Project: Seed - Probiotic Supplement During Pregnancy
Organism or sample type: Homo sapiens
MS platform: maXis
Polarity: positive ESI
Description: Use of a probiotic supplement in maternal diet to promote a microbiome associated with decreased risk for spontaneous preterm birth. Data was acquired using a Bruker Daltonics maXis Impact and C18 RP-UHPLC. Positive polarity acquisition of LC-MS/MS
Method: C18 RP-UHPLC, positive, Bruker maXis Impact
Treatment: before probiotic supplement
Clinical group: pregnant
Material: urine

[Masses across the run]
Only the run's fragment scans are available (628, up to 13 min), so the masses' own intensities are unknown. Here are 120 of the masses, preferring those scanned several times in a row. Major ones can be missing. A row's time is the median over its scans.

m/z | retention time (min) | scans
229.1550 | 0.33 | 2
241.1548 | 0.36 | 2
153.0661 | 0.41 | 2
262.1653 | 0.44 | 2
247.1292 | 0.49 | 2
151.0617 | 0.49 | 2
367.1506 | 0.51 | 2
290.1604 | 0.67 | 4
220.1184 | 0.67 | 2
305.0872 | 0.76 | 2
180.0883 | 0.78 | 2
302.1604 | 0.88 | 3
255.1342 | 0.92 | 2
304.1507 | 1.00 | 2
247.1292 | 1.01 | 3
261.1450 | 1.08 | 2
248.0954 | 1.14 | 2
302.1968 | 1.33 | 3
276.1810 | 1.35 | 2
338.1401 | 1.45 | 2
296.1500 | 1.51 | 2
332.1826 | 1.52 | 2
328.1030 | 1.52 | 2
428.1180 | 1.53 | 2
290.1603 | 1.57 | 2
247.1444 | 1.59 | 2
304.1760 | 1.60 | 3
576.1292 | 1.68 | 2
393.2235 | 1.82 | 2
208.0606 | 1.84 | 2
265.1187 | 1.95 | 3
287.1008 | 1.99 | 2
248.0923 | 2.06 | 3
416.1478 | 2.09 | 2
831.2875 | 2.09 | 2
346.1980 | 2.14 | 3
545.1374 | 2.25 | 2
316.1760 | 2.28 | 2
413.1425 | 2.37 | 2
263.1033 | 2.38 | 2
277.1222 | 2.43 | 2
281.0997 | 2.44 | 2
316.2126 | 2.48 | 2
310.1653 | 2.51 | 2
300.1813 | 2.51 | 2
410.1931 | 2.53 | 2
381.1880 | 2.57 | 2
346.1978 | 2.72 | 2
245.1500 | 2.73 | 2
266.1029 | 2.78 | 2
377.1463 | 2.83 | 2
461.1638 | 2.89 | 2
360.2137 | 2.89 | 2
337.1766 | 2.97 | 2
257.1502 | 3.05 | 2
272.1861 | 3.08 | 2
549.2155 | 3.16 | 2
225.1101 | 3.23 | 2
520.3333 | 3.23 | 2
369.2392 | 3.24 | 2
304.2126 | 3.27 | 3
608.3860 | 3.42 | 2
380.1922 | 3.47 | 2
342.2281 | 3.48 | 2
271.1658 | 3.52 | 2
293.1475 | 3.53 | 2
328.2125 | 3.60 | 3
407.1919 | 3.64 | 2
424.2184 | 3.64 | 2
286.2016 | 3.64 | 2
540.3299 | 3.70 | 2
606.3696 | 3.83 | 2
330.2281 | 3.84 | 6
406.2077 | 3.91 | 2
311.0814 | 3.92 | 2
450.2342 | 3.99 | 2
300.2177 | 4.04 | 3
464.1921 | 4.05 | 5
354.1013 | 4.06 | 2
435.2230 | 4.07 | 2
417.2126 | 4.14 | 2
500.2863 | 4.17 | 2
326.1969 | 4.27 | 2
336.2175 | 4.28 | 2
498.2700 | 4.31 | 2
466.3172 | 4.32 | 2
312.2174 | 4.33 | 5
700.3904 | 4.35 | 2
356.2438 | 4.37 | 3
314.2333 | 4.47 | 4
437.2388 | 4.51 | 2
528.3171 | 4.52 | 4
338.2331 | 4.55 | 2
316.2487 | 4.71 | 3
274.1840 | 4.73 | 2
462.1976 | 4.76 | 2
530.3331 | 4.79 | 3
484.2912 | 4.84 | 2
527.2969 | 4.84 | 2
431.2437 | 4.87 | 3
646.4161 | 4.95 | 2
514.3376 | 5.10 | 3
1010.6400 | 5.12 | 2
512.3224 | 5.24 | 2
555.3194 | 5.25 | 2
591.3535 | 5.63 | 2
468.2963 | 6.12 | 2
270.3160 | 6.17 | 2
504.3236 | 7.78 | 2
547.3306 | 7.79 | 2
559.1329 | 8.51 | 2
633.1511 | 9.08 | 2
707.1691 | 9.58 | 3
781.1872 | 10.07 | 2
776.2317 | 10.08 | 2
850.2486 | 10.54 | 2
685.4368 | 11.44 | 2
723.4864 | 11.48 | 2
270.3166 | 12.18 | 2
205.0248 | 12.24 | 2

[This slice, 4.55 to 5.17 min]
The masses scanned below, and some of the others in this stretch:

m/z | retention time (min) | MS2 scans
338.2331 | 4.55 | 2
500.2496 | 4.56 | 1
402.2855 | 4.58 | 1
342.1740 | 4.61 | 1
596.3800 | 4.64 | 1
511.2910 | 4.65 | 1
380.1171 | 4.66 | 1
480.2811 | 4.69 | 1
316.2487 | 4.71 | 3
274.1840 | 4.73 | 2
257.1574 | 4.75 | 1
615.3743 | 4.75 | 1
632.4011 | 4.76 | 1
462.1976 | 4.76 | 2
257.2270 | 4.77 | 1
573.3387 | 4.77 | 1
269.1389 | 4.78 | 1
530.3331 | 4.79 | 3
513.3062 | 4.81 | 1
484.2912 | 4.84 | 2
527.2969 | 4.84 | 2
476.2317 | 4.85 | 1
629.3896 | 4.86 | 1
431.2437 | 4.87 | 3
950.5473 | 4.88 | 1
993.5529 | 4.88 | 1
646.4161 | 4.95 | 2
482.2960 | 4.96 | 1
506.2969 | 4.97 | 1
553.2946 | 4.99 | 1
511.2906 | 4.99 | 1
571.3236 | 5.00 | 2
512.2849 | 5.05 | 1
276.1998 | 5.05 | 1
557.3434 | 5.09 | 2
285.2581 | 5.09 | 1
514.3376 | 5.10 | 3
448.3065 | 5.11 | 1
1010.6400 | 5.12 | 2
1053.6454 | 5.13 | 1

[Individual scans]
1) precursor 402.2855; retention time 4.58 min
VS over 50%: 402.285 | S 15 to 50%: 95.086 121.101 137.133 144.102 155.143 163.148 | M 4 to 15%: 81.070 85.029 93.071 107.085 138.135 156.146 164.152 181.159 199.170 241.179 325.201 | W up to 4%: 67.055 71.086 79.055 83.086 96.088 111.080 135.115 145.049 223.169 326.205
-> C21H40NO6+; most likely C21H39NO6 as [M+H]+. No structure assigned. (p = 0.90).
Peaks:
71.086 = C5H11+
79.055 = C6H7+
81.070 = C6H9+
83.086 = C6H11+
85.029 = C4H5O2+
93.071 = C7H9+
95.086 = C7H11+
107.085 = C8H11+
111.080 = C7H11O+
121.101 = C9H13+
137.133 = C10H17+
144.102 = C7H14NO2+
145.049 = C6H9O4+
155.143 = C10H19O+
163.148 = C12H19+
181.159 = C12H21O+
199.170 = C12H23O2+
223.169 = C14H23O2+
325.201 = C18H29O5+
402.285 = C21H40NO6+ (precursor)

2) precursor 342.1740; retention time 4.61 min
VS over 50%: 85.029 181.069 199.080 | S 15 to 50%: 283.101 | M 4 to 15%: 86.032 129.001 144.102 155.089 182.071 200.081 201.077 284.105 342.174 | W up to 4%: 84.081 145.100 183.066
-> Precursor loses C3H9N to 283.101. Formula candidates: C17H28NO4S+ 0.85. If right, neutral C17H27NO4S, [M+H]+. Under C17H28NO4S+: fragment formulas: 283.101 C14H19O4S+, 199.080 C10H15O2S+, 181.069 C10H13OS+, 155.089 C9H15S+, 144.102 C7H14NO2+, 129.001 C5H5O2S+, 85.029 C4H5O2+.

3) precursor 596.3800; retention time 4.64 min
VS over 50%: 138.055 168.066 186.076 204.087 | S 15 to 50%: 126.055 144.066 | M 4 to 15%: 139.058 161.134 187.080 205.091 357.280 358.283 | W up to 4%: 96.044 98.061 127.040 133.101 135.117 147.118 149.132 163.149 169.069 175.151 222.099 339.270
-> Tentatively CC(=O)NC1C(OC2CC3C4CCC(C(C)CCC(=O)O)C4(C)CCC3C3(C)CCC(O)CC23)OC(CO)C(O)C1O or a related isomer (C32H53NO9, [M+H]+). (p = 0.52).
Peaks:
126.055 = C6H8NO2+
138.055 = C7H8NO2+
144.066 = C6H10NO3+
168.066 = C8H10NO3+
186.076 = C8H12NO4+
204.087 = C8H14NO5+
357.280 = C24H37O2+
Chance of each structure for C32H53NO9 [M+H]+:
CC(=O)NC1C(OC2CC3C4CCC(C(C)CCC(=O)O)C4(C)CCC3C3(C)CCC(O)CC23)OC(CO)C(O)C1O (0.11)
CC(=O)NC1C(OC2CCC3(C)C(C2)CC(O)C2C3CCC3(C)C(C(C)CCC(=O)O)CCC23)OC(CO)C(O)C1O (0.08)
CC(=O)NC1C(OC2CC3CC(O)CCC3(C)C3CCC4(C)C(C(C)CCC(=O)O)CCC4C23)OC(CO)C(O)C1O (0.05)
CC(=O)NC1C(OC2CCC3(C)C(CCC4C3CC(O)C3(C)C(C(C)CCC(=O)O)CCC43)C2)OC(CO)C(O)C1O (0.05)
CC(=O)NC1C(OC2CCC3(C)C(C2)C(O)CC2C4CCC(C(C)CCC(=O)O)C4(C)CCC23)OC(CO)C(O)C1O (0.04)
other (0.67)

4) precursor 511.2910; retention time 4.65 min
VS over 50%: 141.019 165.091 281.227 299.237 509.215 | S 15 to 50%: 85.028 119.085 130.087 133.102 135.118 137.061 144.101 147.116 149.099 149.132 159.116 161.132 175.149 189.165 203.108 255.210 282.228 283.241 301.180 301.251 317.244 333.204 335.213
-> Tentative composition C27H43O9+. (p = 0.50).
Peaks:
85.028 = C4H5O2+
119.085 = C9H11+
133.102 = C10H13+
135.118 = C10H15+
141.019 = C6H5O4+
147.116 = C11H15+
149.132 = C11H17+
159.116 = C12H15+
161.132 = C12H17+
165.091 = C10H13O2+
175.149 = C13H19+
189.165 = C14H21+
255.210 = C19H27+
281.227 = C21H29+
299.237 = C21H31O+
301.180 = C19H25O3+

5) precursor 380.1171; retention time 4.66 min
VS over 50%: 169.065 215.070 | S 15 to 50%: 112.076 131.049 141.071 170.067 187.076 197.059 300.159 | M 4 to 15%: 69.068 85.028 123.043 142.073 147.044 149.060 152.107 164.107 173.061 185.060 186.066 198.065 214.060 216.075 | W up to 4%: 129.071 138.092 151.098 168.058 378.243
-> C18H22NO6S+; most likely C18H21NO6S as [M+H]+. No structure assigned. (p = 0.93).
Peaks:
85.028 = C4H5O2+
112.076 = C6H10NO+
131.049 = C9H7O+
141.071 = C11H9+
147.044 = C9H7O2+
149.060 = C9H9O2+
152.107 = C9H14NO+
164.107 = C10H14NO+
169.065 = C12H9O+
173.061 = C11H9O2+
185.060 = C12H9O2+
187.076 = C12H11O2+
197.059 = C13H9O2+
215.070 = C13H11O3+

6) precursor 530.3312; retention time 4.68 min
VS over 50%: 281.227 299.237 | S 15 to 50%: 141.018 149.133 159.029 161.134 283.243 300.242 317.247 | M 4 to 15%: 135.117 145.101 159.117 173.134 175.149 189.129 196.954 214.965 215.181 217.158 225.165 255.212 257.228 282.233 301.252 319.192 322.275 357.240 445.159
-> Tentative composition C23H44N7O7+. The call may need more than this one scan. (p = 0.66).
Peaks:
135.117 = C10H15+
141.018 = C6H5O4+
145.101 = C11H13+
149.133 = C11H17+
159.029 = C6H7O5+
159.117 = C12H15+
161.134 = C12H17+
175.149 = C13H19+
225.165 = C17H21+
301.252 = C19H31N3+•
317.247 = C19H31N3O+•

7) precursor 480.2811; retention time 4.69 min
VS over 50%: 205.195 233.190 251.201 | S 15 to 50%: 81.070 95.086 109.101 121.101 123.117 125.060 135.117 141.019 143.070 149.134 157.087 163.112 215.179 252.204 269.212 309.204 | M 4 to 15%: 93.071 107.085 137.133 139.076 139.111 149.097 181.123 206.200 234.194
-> C22H42NO10+; most likely C22H38O10 as [M+NH4]+. No structure assigned. (p = 0.74).
Peaks:
81.070 = C6H9+
93.071 = C7H9+
95.086 = C7H11+
107.085 = C8H11+
109.101 = C8H13+
121.101 = C9H13+
123.117 = C9H15+
125.060 = C7H9O2+
135.117 = C10H15+
137.133 = C10H17+
139.076 = C8H11O2+
139.111 = C9H15O+
141.019 = C6H5O4+
143.070 = C7H11O3+
149.097 = C10H13O+
149.134 = C11H17+
157.087 = C8H13O3+
163.112 = C11H15O+
181.123 = C11H17O2+
205.195 = C15H25+
215.179 = C16H23+
233.190 = C16H25O+
251.201 = C16H27O2+
269.212 = C16H29O3+

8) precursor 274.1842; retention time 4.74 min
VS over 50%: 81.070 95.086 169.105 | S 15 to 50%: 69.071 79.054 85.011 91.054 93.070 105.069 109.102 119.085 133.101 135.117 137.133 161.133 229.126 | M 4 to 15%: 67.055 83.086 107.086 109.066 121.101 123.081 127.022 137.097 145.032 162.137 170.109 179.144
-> Tentative composition C14H28NO2S+. (p = 0.76).
Peaks:
67.055 = C5H7+
69.071 = C5H9+
79.054 = C6H7+
81.070 = C6H9+
83.086 = C6H11+
85.011 = C4H5S+
91.054 = C7H7+
93.070 = C7H9+
95.086 = C7H11+
105.069 = C8H9+
107.086 = C8H11+
109.066 = C7H9O+
109.102 = C8H13+
119.085 = C9H11+
121.101 = C9H13+
123.081 = C8H11O+
127.022 = C6H7OS+
133.101 = C10H13+
135.117 = C10H15+
137.097 = C9H13O+
137.133 = C10H17+
145.032 = C6H9O2S+
161.133 = C12H17+
169.105 = C10H17S+
179.144 = C12H19O+
229.126 = C12H21O2S+

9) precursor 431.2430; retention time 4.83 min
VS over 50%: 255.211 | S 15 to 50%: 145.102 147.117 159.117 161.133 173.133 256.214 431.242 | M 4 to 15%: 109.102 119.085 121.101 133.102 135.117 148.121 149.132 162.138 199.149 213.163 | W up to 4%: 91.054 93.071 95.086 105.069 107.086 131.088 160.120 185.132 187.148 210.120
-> Ion formula C25H35O6+; adduct and structure open. (p = 1.00).
Peaks:
109.102 = C8H13+
119.085 = C9H11+
121.101 = C9H13+
133.102 = C10H13+
135.117 = C10H15+
145.102 = C11H13+
147.117 = C11H15+
149.132 = C11H17+
159.117 = C12H15+
161.133 = C12H17+
173.133 = C13H17+
199.149 = C15H19+
213.163 = C16H21+
255.211 = C19H27+
431.242 = C25H35O6+ (precursor)

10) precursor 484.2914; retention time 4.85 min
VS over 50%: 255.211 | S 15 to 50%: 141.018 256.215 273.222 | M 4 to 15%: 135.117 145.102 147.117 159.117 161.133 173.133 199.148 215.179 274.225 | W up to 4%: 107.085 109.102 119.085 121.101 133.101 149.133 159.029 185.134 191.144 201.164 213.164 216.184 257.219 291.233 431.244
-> [M+NH4]+ of C25H38O8; probably Androsterone glucuronide, CC12CCC3C(CCC4CC(OC5OC(C(=O)O)C(O)C(O)C5O)CCC43C)C1CCC2=O or a near isomer. (p = 0.75).
Peaks:
135.117 = C10H15+
141.018 = C6H5O4+
145.102 = C11H13+
147.117 = C11H15+
159.117 = C12H15+
161.133 = C12H17+
173.133 = C13H17+
199.148 = C15H19+
215.179 = C16H23+
255.211 = C19H27+
273.222 = C19H29O+

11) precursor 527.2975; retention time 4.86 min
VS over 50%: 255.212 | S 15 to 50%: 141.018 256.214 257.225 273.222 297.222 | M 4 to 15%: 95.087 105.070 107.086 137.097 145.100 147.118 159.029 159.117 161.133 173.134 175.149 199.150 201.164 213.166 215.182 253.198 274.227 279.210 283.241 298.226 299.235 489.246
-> Low-mass fragments fit 159.117 C12H15+, 141.018 C6H5O4+.

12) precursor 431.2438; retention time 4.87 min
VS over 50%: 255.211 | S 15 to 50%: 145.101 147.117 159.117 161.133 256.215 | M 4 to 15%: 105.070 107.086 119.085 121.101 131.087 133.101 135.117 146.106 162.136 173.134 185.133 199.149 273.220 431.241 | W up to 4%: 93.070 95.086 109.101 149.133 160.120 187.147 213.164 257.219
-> Comes out with scan 10, and the two masses fit one molecule, C25H38O8, as [M+NH4]+ there and [M+H-2H2O]+ here. [M+H-2H2O]+ of C25H38O8; probably Androsterone glucuronide, CC12CCC3C(CCC4CC(OC5OC(C(=O)O)C(O)C(O)C5O)CCC43C)C1CCC2=O or a near isomer. (p = 0.82).
Peaks:
105.070 = C8H9+
107.086 = C8H11+
119.085 = C9H11+
121.101 = C9H13+
133.101 = C10H13+
135.117 = C10H15+
145.101 = C11H13+
147.117 = C11H15+
159.117 = C12H15+
161.133 = C12H17+
173.134 = C13H17+
185.133 = C14H17+
199.149 = C15H19+
255.211 = C19H27+
431.241 = C25H35O6+ (precursor)

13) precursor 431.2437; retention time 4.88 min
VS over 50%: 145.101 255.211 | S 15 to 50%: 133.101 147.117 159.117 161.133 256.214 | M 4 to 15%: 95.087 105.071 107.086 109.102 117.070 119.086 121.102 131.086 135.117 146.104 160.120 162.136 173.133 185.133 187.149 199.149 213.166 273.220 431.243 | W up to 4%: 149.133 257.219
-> Comes out with scan 10, and the two masses fit one molecule, C25H38O8, as [M+NH4]+ there and [M+H-2H2O]+ here. [M+H-2H2O]+ of C25H38O8; probably Androsterone glucuronide, CC12CCC3C(CCC4CC(OC5OC(C(=O)O)C(O)C(O)C5O)CCC43C)C1CCC2=O or a near isomer. (p = 0.82).
Peaks:
95.087 = C7H11+
107.086 = C8H11+
109.102 = C8H13+
117.070 = C9H9+
119.086 = C9H11+
121.102 = C9H13+
131.086 = C10H11+
133.101 = C10H13+
135.117 = C10H15+
145.101 = C11H13+
147.117 = C11H15+
159.117 = C12H15+
161.133 = C12H17+
173.133 = C13H17+
185.133 = C14H17+
187.149 = C14H19+
199.149 = C15H19+
255.211 = C19H27+
431.243 = C25H35O6+ (precursor)

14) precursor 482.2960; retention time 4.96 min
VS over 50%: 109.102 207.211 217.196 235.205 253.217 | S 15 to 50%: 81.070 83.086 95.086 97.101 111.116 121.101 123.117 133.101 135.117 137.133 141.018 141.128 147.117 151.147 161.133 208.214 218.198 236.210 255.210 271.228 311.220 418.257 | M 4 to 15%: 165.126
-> C22H44NO10+; most likely C22H40O10 as [M+NH4]+. No structure assigned. (p = 0.99).
Peaks:
81.070 = C6H9+
83.086 = C6H11+
95.086 = C7H11+
97.101 = C7H13+
109.102 = C8H13+
111.116 = C8H15+
121.101 = C9H13+
123.117 = C9H15+
133.101 = C10H13+
135.117 = C10H15+
137.133 = C10H17+
141.018 = C6H5O4+
141.128 = C9H17O+
147.117 = C11H15+
161.133 = C12H17+
207.211 = C15H27+
217.196 = C16H25+
235.205 = C16H27O+
253.217 = C16H29O2+
271.228 = C16H31O3+

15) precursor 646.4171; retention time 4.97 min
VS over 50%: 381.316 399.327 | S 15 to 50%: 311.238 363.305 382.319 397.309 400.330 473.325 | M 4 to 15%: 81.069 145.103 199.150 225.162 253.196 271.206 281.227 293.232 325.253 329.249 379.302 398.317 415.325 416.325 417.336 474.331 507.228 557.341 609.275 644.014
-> Tentative composition C33H60NO11+.

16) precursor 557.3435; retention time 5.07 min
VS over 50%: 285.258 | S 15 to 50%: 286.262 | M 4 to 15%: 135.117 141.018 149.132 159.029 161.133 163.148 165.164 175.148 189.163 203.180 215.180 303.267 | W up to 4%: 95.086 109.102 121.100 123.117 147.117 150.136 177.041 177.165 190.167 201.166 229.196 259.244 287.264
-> C28H49N2O9+; most likely C28H45NO9 as [M+NH4]+. No structure assigned. (p = 0.76). Class: Steroids and steroid derivatives.
Peaks:
135.117 = C10H15+
141.018 = C6H5O4+
149.132 = C11H17+
159.029 = C6H7O5+
161.133 = C12H17+
163.148 = C12H19+
165.164 = C12H21+
175.148 = C13H19+
189.163 = C14H21+
203.180 = C15H23+
215.180 = C16H23+
285.258 = C21H33+
Chance of each structure for C28H45NO9 [M+NH4]+:
CC(OC1OC(C(=O)O)C(O)C(O)C1O)C1CCC2C3CCC4CC(OC(N)=O)CCC4(C)C3CCC12C (in silico) (0.07)
CC(OC(N)=O)C1CCC2C3CCC4CC(OC5OC(C(=O)O)C(O)C(O)C5O)CCC4(C)C3CCC12C (in silico) (0.03)
other (0.90)

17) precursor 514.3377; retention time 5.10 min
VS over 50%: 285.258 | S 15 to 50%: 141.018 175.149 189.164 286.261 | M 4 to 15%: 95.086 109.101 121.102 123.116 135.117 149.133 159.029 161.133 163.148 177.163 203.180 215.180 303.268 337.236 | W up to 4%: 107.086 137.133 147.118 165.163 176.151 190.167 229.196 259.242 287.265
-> Tentatively Pregnanediol glucuronide, CC(O)C1CCC2C3CCC4CC(OC5OC(C(=O)O)C(O)C(O)C5O)CCC4(C)C3CCC12C or a related isomer (C27H44O8, [M+NH4]+). (p = 0.57).
Peaks:
95.086 = C7H11+
109.101 = C8H13+
121.102 = C9H13+
123.116 = C9H15+
135.117 = C10H15+
141.018 = C6H5O4+
149.133 = C11H17+
159.029 = C6H7O5+
161.133 = C12H17+
163.148 = C12H19+
175.149 = C13H19+
177.163 = C13H21+
189.164 = C14H21+
203.180 = C15H23+
215.180 = C16H23+
285.258 = C21H33+
303.268 = C21H35O+

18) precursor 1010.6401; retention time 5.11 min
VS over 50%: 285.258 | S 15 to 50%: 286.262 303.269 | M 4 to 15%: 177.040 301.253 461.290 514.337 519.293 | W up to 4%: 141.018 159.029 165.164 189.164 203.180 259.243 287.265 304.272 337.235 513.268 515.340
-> Elutes with scan 17, and the two masses fit one molecule, C27H44O8, as [M+NH4]+ there and [2M+NH4]+ here. That would make the ion C54H92NO16+.
Peaks:
177.040 = C6H9O6+
285.258 = C21H33+
301.253 = C21H33O+
303.269 = C21H35O+
461.290 = C27H41O6+
514.337 = C27H48NO8+
519.293 = C39H37N+•

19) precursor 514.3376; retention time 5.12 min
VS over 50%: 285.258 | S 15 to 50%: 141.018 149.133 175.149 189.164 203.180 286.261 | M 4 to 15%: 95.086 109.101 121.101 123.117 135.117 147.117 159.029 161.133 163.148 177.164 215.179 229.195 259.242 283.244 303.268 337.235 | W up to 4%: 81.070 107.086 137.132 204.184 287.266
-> Tentatively Pregnanediol glucuronide, CC(O)C1CCC2C3CCC4CC(OC5OC(C(=O)O)C(O)C(O)C5O)CCC4(C)C3CCC12C or a related isomer (C27H44O8, [M+NH4]+). (p = 0.57).
Peaks:
95.086 = C7H11+
109.101 = C8H13+
121.101 = C9H13+
123.117 = C9H15+
135.117 = C10H15+
141.018 = C6H5O4+
147.117 = C11H15+
149.133 = C11H17+
159.029 = C6H7O5+
161.133 = C12H17+
163.148 = C12H19+
175.149 = C13H19+
177.164 = C13H21+
189.164 = C14H21+
203.180 = C15H23+
215.179 = C16H23+
229.195 = C17H25+
259.242 = C19H31+
285.258 = C21H33+
303.268 = C21H35O+

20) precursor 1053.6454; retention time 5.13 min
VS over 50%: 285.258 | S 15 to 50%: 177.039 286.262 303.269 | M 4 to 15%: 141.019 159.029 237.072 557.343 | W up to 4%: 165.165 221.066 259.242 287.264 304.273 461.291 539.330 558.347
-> Low-mass fragments fit 159.029 C6H7O5+, 141.019 C6H5O4+.

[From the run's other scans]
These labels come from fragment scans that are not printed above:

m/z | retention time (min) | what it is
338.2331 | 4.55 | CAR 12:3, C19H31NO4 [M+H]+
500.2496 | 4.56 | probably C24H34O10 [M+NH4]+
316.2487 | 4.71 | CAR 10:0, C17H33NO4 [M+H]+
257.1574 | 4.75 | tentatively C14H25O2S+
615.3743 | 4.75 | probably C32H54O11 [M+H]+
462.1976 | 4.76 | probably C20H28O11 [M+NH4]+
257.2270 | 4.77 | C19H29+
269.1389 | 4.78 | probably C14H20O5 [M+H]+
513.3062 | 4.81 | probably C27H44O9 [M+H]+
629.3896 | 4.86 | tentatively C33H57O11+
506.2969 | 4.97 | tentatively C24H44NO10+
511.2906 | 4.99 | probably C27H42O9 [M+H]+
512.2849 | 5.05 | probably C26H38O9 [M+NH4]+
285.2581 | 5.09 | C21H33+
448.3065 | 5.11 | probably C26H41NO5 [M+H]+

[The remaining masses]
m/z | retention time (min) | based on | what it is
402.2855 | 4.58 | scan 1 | probably C21H39NO6 [M+H]+
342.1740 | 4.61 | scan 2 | unknown
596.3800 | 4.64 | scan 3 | tentatively CC(=O)NC1C(OC2CC3C4CCC(C(C)CCC(=O)O)C4(C)CCC3C3(C)CCC(O)CC23)OC(CO)C(O)C1O or an isomer, C32H53NO9 [M+H]+
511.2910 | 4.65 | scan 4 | tentatively C27H43O9+
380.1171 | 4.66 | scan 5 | probably C18H21NO6S [M+H]+
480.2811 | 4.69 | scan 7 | probably C22H38O10 [M+NH4]+
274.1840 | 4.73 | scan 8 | tentatively C14H28NO2S+
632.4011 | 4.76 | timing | probably [M+NH4]+ of the molecule that gives 615.3743 (C32H54O11)
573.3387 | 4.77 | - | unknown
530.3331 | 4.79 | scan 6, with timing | tentatively C23H44N7O7+, though it may just be [M+NH4]+ of the molecule that gives 513.3062 (C27H44O9)
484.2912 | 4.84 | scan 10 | likely Androsterone glucuronide or an isomer, C25H38O8 [M+NH4]+
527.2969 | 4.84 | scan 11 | unknown
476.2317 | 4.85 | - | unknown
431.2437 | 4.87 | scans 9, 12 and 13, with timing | probably [M+H-2H2O]+ of the molecule that gives 484.2912 (likely Androsterone glucuronide or an isomer)
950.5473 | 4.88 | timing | probably [2M+NH4]+ of the molecule that gives 484.2912 (likely Androsterone glucuronide or an isomer)
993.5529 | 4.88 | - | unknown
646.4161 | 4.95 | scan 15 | tentatively C33H60NO11+
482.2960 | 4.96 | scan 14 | probably C22H40O10 [M+NH4]+
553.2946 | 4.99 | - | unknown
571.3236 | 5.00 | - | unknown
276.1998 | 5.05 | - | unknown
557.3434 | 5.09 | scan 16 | probably C28H45NO9 [M+NH4]+
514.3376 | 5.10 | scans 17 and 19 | tentatively Pregnanediol glucuronide or an isomer, C27H44O8 [M+NH4]+
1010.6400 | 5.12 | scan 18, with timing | probably [2M+NH4]+ of the molecule that gives 514.3376 (tentatively Pregnanediol glucuronide or an isomer)
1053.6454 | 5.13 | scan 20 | unknown

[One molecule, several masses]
- At 4.75 min, 2 masses probably come from one molecule, C32H54O11: 615.3743 [M+H]+ and 632.4011 [M+NH4]+.
- At 4.84 min, 3 masses probably come from one molecule, likely Androsterone glucuronide or an isomer (C25H38O8): 484.2912 [M+NH4]+, 431.2437 [M+H-2H2O]+ and 950.5473 [2M+NH4]+.
- At 5.10 min, 2 masses probably come from one molecule, tentatively Pregnanediol glucuronide or an isomer (C27H44O8): 514.3376 [M+NH4]+ and 1010.6400 [2M+NH4]+.